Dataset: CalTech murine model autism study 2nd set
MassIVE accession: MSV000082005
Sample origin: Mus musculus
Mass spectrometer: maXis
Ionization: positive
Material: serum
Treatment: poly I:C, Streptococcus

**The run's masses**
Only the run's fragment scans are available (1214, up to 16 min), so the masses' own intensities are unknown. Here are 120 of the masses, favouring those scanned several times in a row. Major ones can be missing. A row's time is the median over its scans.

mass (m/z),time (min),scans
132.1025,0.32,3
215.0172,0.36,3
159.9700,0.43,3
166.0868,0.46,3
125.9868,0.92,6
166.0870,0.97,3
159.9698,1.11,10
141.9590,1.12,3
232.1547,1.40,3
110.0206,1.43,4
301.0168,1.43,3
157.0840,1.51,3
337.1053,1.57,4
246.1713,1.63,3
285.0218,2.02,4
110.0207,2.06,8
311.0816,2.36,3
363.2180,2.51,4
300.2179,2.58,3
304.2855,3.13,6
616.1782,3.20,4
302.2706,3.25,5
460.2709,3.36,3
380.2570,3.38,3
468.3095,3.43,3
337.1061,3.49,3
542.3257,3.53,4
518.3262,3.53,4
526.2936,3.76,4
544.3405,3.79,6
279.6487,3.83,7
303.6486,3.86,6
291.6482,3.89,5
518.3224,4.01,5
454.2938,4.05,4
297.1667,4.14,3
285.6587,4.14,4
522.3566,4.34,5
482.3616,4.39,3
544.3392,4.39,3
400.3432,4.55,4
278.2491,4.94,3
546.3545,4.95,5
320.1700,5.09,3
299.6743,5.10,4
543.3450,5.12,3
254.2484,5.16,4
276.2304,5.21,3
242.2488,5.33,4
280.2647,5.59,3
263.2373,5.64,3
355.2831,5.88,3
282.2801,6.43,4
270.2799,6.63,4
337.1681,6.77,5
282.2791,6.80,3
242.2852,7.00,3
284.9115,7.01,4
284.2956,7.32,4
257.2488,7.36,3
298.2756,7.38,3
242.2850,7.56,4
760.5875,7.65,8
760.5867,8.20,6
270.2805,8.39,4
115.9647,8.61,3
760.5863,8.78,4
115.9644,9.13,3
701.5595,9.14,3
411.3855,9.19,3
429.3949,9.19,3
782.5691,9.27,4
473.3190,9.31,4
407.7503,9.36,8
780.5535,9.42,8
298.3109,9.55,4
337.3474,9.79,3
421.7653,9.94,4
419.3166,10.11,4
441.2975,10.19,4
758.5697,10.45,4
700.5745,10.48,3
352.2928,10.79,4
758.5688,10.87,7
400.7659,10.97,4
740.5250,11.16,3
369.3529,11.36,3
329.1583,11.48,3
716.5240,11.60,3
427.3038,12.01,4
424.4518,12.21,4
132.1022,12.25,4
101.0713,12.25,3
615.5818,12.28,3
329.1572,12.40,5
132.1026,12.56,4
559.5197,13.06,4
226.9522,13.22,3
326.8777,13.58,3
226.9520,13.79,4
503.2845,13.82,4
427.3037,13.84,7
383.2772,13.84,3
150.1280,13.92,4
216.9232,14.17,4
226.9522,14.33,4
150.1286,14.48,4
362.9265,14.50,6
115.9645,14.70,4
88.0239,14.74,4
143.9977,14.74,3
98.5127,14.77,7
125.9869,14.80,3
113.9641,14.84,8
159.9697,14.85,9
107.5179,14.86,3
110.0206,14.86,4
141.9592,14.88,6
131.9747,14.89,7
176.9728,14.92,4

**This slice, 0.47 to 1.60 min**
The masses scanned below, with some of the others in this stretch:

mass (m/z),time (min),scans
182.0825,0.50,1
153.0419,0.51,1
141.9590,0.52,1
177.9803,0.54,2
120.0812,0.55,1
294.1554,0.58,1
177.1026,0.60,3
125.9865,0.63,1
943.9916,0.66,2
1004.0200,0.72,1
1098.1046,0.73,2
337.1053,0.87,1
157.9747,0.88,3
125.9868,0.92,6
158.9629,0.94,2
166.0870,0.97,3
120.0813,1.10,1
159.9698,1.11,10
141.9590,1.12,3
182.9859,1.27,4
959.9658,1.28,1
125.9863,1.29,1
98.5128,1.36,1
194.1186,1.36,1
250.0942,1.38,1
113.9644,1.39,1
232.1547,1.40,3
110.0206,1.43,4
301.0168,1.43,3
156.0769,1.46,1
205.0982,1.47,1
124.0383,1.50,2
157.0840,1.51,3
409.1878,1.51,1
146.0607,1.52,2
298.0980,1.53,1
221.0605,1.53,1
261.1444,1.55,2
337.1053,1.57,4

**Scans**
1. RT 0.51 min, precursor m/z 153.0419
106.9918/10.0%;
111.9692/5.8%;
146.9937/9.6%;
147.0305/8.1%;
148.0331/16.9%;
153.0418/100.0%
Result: Best ion formula, uncertain: C5H5N4O2+. A better scan would help confirm this.

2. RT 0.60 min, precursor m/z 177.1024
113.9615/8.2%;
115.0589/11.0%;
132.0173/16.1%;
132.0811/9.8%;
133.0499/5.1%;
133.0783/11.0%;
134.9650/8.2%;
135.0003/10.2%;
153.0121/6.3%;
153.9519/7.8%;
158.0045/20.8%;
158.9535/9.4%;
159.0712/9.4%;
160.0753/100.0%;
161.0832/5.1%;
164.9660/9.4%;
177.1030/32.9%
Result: C10H13N2O+; most likely C10H12N2O as [M+H]+. No structure assigned.
Peaks:
177.1030 C10H13N2O+ (precursor)
160.0753 C10H10NO+ (loss of NH3)
132.0811 C9H10N+ (loss of CH3NO)
Chance of each structure for C10H12N2O [M+H]+:
4-Hydroxytryptamine, NCCc1c[nH]c2cccc(O)c12 (0.22)
6-Hydroxytryptamine, NCCc1c[nH]c2cc(O)ccc12 (0.07)
not listed (0.71)

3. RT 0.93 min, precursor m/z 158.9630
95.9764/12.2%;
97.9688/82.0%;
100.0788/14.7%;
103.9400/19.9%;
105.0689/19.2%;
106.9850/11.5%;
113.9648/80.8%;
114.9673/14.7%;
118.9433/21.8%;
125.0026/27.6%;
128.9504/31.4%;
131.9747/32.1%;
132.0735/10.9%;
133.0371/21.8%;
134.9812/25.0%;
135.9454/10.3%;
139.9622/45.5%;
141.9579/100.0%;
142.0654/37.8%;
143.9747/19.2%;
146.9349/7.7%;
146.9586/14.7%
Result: Reads as salt cluster ion. A better scan would help confirm this.

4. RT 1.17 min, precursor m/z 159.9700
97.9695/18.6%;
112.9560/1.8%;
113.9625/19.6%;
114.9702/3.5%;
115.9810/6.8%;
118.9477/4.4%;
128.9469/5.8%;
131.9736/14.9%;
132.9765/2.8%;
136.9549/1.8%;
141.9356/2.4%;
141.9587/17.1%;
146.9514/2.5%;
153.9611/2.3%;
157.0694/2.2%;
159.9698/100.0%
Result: Reads as inorganic or metal-containing ion.

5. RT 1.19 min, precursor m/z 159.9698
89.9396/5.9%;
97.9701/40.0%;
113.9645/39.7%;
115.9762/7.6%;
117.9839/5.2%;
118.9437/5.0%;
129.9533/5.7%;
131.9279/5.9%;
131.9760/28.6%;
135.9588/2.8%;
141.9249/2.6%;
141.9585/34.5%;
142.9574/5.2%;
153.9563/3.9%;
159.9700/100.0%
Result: Reads as inorganic or metal-containing ion.

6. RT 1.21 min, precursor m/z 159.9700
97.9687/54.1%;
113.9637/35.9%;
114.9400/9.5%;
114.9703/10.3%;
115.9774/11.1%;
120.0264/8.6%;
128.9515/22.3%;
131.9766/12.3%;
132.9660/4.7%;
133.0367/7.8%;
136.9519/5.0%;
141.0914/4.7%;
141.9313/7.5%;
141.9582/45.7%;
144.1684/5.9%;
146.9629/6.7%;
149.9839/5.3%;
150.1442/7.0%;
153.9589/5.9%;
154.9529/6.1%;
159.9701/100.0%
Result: Reads as inorganic or metal-containing ion.

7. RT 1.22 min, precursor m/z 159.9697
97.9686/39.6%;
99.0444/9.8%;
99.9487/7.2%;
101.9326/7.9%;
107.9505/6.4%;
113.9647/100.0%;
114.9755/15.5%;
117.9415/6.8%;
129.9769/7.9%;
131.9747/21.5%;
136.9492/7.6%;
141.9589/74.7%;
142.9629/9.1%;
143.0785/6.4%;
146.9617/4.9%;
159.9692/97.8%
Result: Reads as inorganic or metal-containing ion.

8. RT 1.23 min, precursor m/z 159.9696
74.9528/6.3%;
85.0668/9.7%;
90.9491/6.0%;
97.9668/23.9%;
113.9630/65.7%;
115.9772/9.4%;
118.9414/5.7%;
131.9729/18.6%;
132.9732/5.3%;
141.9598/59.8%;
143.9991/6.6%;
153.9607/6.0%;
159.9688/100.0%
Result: Reads as inorganic or metal-containing ion.

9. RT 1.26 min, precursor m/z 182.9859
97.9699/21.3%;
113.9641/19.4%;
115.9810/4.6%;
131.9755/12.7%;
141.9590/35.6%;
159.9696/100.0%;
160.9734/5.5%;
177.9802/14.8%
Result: Reads as inorganic or metal-containing ion.

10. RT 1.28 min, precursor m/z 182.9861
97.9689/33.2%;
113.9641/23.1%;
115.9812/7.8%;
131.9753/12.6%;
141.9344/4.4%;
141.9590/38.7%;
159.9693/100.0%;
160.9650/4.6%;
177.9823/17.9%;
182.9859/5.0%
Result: Reads as inorganic or metal-containing ion.

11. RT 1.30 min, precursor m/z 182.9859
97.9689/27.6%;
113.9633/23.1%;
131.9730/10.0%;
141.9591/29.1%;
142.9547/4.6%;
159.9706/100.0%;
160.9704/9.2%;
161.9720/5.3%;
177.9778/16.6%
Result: Reads as inorganic or metal-containing ion.

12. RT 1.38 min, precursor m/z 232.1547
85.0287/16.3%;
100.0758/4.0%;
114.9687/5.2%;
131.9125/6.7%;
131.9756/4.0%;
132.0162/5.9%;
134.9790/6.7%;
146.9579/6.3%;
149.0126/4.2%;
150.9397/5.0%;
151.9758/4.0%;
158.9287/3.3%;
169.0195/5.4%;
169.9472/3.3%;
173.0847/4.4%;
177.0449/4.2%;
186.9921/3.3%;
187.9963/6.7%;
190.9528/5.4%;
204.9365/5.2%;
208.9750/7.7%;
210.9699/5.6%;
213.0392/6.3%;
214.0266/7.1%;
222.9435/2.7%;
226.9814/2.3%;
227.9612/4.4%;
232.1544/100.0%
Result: Best ion formula, uncertain: C11H22NO4+.

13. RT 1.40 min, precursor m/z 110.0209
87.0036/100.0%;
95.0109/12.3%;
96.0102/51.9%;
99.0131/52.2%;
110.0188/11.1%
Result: Reads as inorganic or metal-containing ion. A better scan would help confirm this.

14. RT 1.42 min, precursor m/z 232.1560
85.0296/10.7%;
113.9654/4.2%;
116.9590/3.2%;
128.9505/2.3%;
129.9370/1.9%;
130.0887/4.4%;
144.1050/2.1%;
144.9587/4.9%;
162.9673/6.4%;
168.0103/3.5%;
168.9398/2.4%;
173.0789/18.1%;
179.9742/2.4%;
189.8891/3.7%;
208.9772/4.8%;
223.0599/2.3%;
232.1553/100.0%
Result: Best ion formula, uncertain: C11H22NO4+.

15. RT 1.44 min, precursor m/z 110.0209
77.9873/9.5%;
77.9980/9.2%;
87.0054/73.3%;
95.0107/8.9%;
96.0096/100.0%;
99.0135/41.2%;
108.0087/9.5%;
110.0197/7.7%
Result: Reads as inorganic or metal-containing ion. A better scan would help confirm this.

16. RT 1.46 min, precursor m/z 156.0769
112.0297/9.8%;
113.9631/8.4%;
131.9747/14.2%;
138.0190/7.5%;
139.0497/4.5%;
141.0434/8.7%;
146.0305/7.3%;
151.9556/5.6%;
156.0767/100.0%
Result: Best ion formula, uncertain: C6H10N3O2+.

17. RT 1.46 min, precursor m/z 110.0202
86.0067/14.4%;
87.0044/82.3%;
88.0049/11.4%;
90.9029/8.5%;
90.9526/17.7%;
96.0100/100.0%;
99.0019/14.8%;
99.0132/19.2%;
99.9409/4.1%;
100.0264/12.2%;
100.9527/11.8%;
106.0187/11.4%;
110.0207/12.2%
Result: Reads as inorganic or metal-containing ion. A better scan would help confirm this.

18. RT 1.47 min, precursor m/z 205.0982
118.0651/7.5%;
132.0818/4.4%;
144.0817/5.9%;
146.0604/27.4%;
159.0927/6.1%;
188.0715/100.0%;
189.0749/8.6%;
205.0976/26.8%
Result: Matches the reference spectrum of Tryptophan. Formula C11H12N2O2, ion [M+H]+, structure NC(Cc1c[nH]c2ccccc12)C(=O)O. Ambiguous: O=C(O)CNCc1c[nH]c2ccccc12 fits too.
Peaks:
205.0976 C11H13N2O2+ (precursor)
188.0715 C11H10NO2+ (loss of NH3)
159.0927 C10H11N2+ (loss of CH2O2)
146.0604 C9H8NO+ (loss of C2H5NO)
144.0817 C10H10N+ (loss of CH3NO2)
132.0818 C9H10N+ (loss of C2H3NO2)
118.0651 C8H8N+ (loss of C3H5NO2)

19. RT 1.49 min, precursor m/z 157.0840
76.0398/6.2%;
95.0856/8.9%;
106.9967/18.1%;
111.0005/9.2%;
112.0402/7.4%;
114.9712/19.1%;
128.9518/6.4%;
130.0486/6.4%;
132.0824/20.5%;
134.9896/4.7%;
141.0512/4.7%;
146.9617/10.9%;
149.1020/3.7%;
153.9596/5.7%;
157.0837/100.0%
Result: Unassigned.

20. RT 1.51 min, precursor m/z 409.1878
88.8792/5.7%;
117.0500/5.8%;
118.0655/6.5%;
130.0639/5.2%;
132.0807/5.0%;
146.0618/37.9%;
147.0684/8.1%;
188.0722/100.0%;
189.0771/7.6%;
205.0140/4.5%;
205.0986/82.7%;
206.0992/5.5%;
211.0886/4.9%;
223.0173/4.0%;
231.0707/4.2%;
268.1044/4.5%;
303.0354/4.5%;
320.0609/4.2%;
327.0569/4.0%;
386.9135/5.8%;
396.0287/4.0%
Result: Elutes with scan 18, and the two masses fit one molecule, C11H12N2O2, as [M+H]+ there and [2M+H]+ here. So this ion is probably C22H25N4O4+.
Peaks:
211.0886 C13H11N2O+ (loss of C9H14N2O3)
205.0986 C11H13N2O2+
188.0722 C11H10NO2+
132.0807 C9H10N+
118.0655 C8H8N+

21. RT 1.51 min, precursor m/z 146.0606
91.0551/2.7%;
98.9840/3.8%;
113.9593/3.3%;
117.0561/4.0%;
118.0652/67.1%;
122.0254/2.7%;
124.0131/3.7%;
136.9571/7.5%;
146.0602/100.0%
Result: Best ion formula, uncertain: C9H8NO+. A better scan would help confirm this.
Peaks:
146.0602 C9H8NO+ (precursor)
118.0652 C8H8N+ (loss of CO)
91.0551 C7H7+ (loss of C2HNO)

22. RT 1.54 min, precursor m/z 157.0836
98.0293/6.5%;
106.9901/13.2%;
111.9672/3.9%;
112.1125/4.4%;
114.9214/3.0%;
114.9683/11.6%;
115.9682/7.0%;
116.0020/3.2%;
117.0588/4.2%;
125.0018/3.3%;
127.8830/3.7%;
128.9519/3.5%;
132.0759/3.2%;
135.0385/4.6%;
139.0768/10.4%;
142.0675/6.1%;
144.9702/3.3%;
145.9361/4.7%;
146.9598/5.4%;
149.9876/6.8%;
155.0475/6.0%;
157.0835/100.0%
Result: Best ion formula, uncertain: C6H14NaO3+. This spectrum alone may not be enough to confirm it.

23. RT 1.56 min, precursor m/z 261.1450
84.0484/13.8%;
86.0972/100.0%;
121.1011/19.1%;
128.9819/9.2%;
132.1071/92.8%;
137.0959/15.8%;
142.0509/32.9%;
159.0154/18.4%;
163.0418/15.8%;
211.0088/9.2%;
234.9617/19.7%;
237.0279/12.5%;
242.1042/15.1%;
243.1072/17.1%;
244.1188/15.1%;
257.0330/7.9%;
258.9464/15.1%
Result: Losses from the precursor: NH3 to 244.1188.

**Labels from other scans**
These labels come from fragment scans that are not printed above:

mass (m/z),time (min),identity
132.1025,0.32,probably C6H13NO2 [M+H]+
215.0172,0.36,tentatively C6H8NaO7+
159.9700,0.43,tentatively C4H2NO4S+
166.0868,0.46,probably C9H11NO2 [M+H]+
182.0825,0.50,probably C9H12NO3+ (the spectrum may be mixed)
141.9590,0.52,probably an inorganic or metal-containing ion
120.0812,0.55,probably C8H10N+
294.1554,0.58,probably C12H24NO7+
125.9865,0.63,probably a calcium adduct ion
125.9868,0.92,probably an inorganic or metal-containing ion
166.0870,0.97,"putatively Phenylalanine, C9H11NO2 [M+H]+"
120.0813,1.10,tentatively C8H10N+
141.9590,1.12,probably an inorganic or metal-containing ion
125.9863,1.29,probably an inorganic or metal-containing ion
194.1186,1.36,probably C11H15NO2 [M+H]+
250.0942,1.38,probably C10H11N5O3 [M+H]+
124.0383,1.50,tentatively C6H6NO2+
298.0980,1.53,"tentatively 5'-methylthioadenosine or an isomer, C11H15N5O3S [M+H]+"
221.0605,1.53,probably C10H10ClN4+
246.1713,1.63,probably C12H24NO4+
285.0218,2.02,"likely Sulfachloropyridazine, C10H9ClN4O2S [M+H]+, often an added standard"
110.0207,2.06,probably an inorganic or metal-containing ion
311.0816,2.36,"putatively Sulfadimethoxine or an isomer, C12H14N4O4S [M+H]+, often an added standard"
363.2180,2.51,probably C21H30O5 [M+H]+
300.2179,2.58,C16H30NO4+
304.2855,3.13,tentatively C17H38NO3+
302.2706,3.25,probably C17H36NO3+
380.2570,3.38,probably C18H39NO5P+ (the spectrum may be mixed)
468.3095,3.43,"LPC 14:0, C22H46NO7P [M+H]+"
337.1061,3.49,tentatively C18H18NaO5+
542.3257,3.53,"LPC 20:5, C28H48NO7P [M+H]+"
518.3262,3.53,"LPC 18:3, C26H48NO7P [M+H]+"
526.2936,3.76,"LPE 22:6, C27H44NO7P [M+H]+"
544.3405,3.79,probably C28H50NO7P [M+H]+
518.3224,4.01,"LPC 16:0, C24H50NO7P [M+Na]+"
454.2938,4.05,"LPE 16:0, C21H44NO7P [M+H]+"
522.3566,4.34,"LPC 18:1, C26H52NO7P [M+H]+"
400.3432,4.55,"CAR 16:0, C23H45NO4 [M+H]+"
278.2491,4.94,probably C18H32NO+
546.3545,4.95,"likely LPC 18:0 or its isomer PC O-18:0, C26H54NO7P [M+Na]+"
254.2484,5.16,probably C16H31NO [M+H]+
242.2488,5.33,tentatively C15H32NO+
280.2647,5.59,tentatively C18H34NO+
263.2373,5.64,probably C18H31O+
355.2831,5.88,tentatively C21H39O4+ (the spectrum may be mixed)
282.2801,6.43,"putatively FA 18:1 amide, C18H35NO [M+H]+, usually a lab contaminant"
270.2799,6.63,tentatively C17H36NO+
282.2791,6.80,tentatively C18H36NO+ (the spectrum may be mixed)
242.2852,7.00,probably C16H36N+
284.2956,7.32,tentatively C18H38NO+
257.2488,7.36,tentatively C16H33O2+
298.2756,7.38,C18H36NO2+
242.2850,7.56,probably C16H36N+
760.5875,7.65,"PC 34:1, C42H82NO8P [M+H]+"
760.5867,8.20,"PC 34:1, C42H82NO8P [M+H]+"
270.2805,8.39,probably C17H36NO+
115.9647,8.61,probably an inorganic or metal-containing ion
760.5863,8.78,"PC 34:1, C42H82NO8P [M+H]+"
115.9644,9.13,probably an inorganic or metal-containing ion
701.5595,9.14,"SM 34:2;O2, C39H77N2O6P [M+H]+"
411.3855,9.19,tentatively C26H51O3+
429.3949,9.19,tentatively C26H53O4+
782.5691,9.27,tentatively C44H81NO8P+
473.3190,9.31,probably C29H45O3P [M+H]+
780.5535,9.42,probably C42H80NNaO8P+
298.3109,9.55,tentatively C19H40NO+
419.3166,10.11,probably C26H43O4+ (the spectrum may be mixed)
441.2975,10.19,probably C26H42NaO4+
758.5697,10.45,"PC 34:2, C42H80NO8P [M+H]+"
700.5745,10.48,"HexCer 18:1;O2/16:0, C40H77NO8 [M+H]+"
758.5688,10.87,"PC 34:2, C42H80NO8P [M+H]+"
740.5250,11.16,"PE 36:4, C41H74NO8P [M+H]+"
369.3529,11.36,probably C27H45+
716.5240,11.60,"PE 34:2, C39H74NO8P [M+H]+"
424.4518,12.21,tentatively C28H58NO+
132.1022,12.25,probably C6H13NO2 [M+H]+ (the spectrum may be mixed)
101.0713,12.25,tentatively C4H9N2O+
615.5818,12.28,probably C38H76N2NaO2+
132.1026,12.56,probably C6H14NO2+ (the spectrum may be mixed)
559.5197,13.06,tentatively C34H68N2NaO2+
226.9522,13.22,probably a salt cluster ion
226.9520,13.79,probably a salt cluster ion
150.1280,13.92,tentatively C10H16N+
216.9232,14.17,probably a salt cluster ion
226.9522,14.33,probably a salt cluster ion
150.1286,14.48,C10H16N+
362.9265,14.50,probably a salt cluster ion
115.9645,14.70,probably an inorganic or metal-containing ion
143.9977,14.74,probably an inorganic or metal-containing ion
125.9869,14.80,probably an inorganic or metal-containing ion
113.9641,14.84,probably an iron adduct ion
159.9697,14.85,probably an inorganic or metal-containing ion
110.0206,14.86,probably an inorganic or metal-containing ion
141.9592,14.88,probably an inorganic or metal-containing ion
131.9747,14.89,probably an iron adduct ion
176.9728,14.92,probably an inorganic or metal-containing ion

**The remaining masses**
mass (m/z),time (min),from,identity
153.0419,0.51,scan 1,tentatively C5H5N4O2+
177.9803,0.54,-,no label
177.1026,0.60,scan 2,probably C10H12N2O [M+H]+
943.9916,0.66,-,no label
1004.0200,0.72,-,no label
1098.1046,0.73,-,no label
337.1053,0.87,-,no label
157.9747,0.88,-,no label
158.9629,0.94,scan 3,probably a salt cluster ion
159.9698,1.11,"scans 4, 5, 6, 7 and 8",probably an inorganic or metal-containing ion
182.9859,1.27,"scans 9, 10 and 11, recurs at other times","probably an inorganic or metal-containing ion (perhaps background, or a peak's tail)"
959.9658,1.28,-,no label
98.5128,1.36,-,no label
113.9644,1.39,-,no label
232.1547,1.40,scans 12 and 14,tentatively C11H22NO4+
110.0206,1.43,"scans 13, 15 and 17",probably an inorganic or metal-containing ion
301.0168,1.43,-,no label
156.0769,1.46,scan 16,tentatively C6H10N3O2+
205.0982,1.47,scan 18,"putatively Tryptophan or an isomer, C11H12N2O2 [M+H]+"
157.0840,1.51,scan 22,tentatively C6H14NaO3+
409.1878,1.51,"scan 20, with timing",probably [2M+H]+ of the molecule that gives 205.0982 (putatively Tryptophan or an isomer)
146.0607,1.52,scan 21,tentatively C9H8NO+
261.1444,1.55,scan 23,no label
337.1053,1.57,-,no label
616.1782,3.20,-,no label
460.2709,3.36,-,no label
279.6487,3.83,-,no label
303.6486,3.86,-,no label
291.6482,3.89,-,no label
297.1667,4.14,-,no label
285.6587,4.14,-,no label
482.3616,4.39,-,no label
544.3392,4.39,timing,probably [M+Na]+ of the molecule that gives 522.3566 (LPC 18:1)
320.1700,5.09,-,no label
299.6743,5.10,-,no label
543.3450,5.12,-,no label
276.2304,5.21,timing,probably [M+Na]+ of the molecule that gives 254.2484 (C16H31NO)
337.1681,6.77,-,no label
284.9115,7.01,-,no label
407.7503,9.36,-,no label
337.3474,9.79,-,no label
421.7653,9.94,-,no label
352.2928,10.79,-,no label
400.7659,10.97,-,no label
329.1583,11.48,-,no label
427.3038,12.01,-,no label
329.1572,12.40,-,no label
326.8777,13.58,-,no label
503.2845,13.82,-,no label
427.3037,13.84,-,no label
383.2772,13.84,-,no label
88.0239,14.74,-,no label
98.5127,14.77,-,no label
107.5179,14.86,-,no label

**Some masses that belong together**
- At 1.47 min, 2 masses probably come from one molecule, putatively Tryptophan or an isomer (C11H12N2O2): 205.0982 [M+H]+ and 409.1878 [2M+H]+.
- At 4.34 min, 2 masses probably come from one molecule, LPC 18:1 (C26H52NO7P): 522.3566 [M+H]+ and 544.3392 [M+Na]+.
- At 5.16 min, 2 masses probably come from one molecule, C16H31NO: 254.2484 [M+H]+ and 276.2304 [M+Na]+.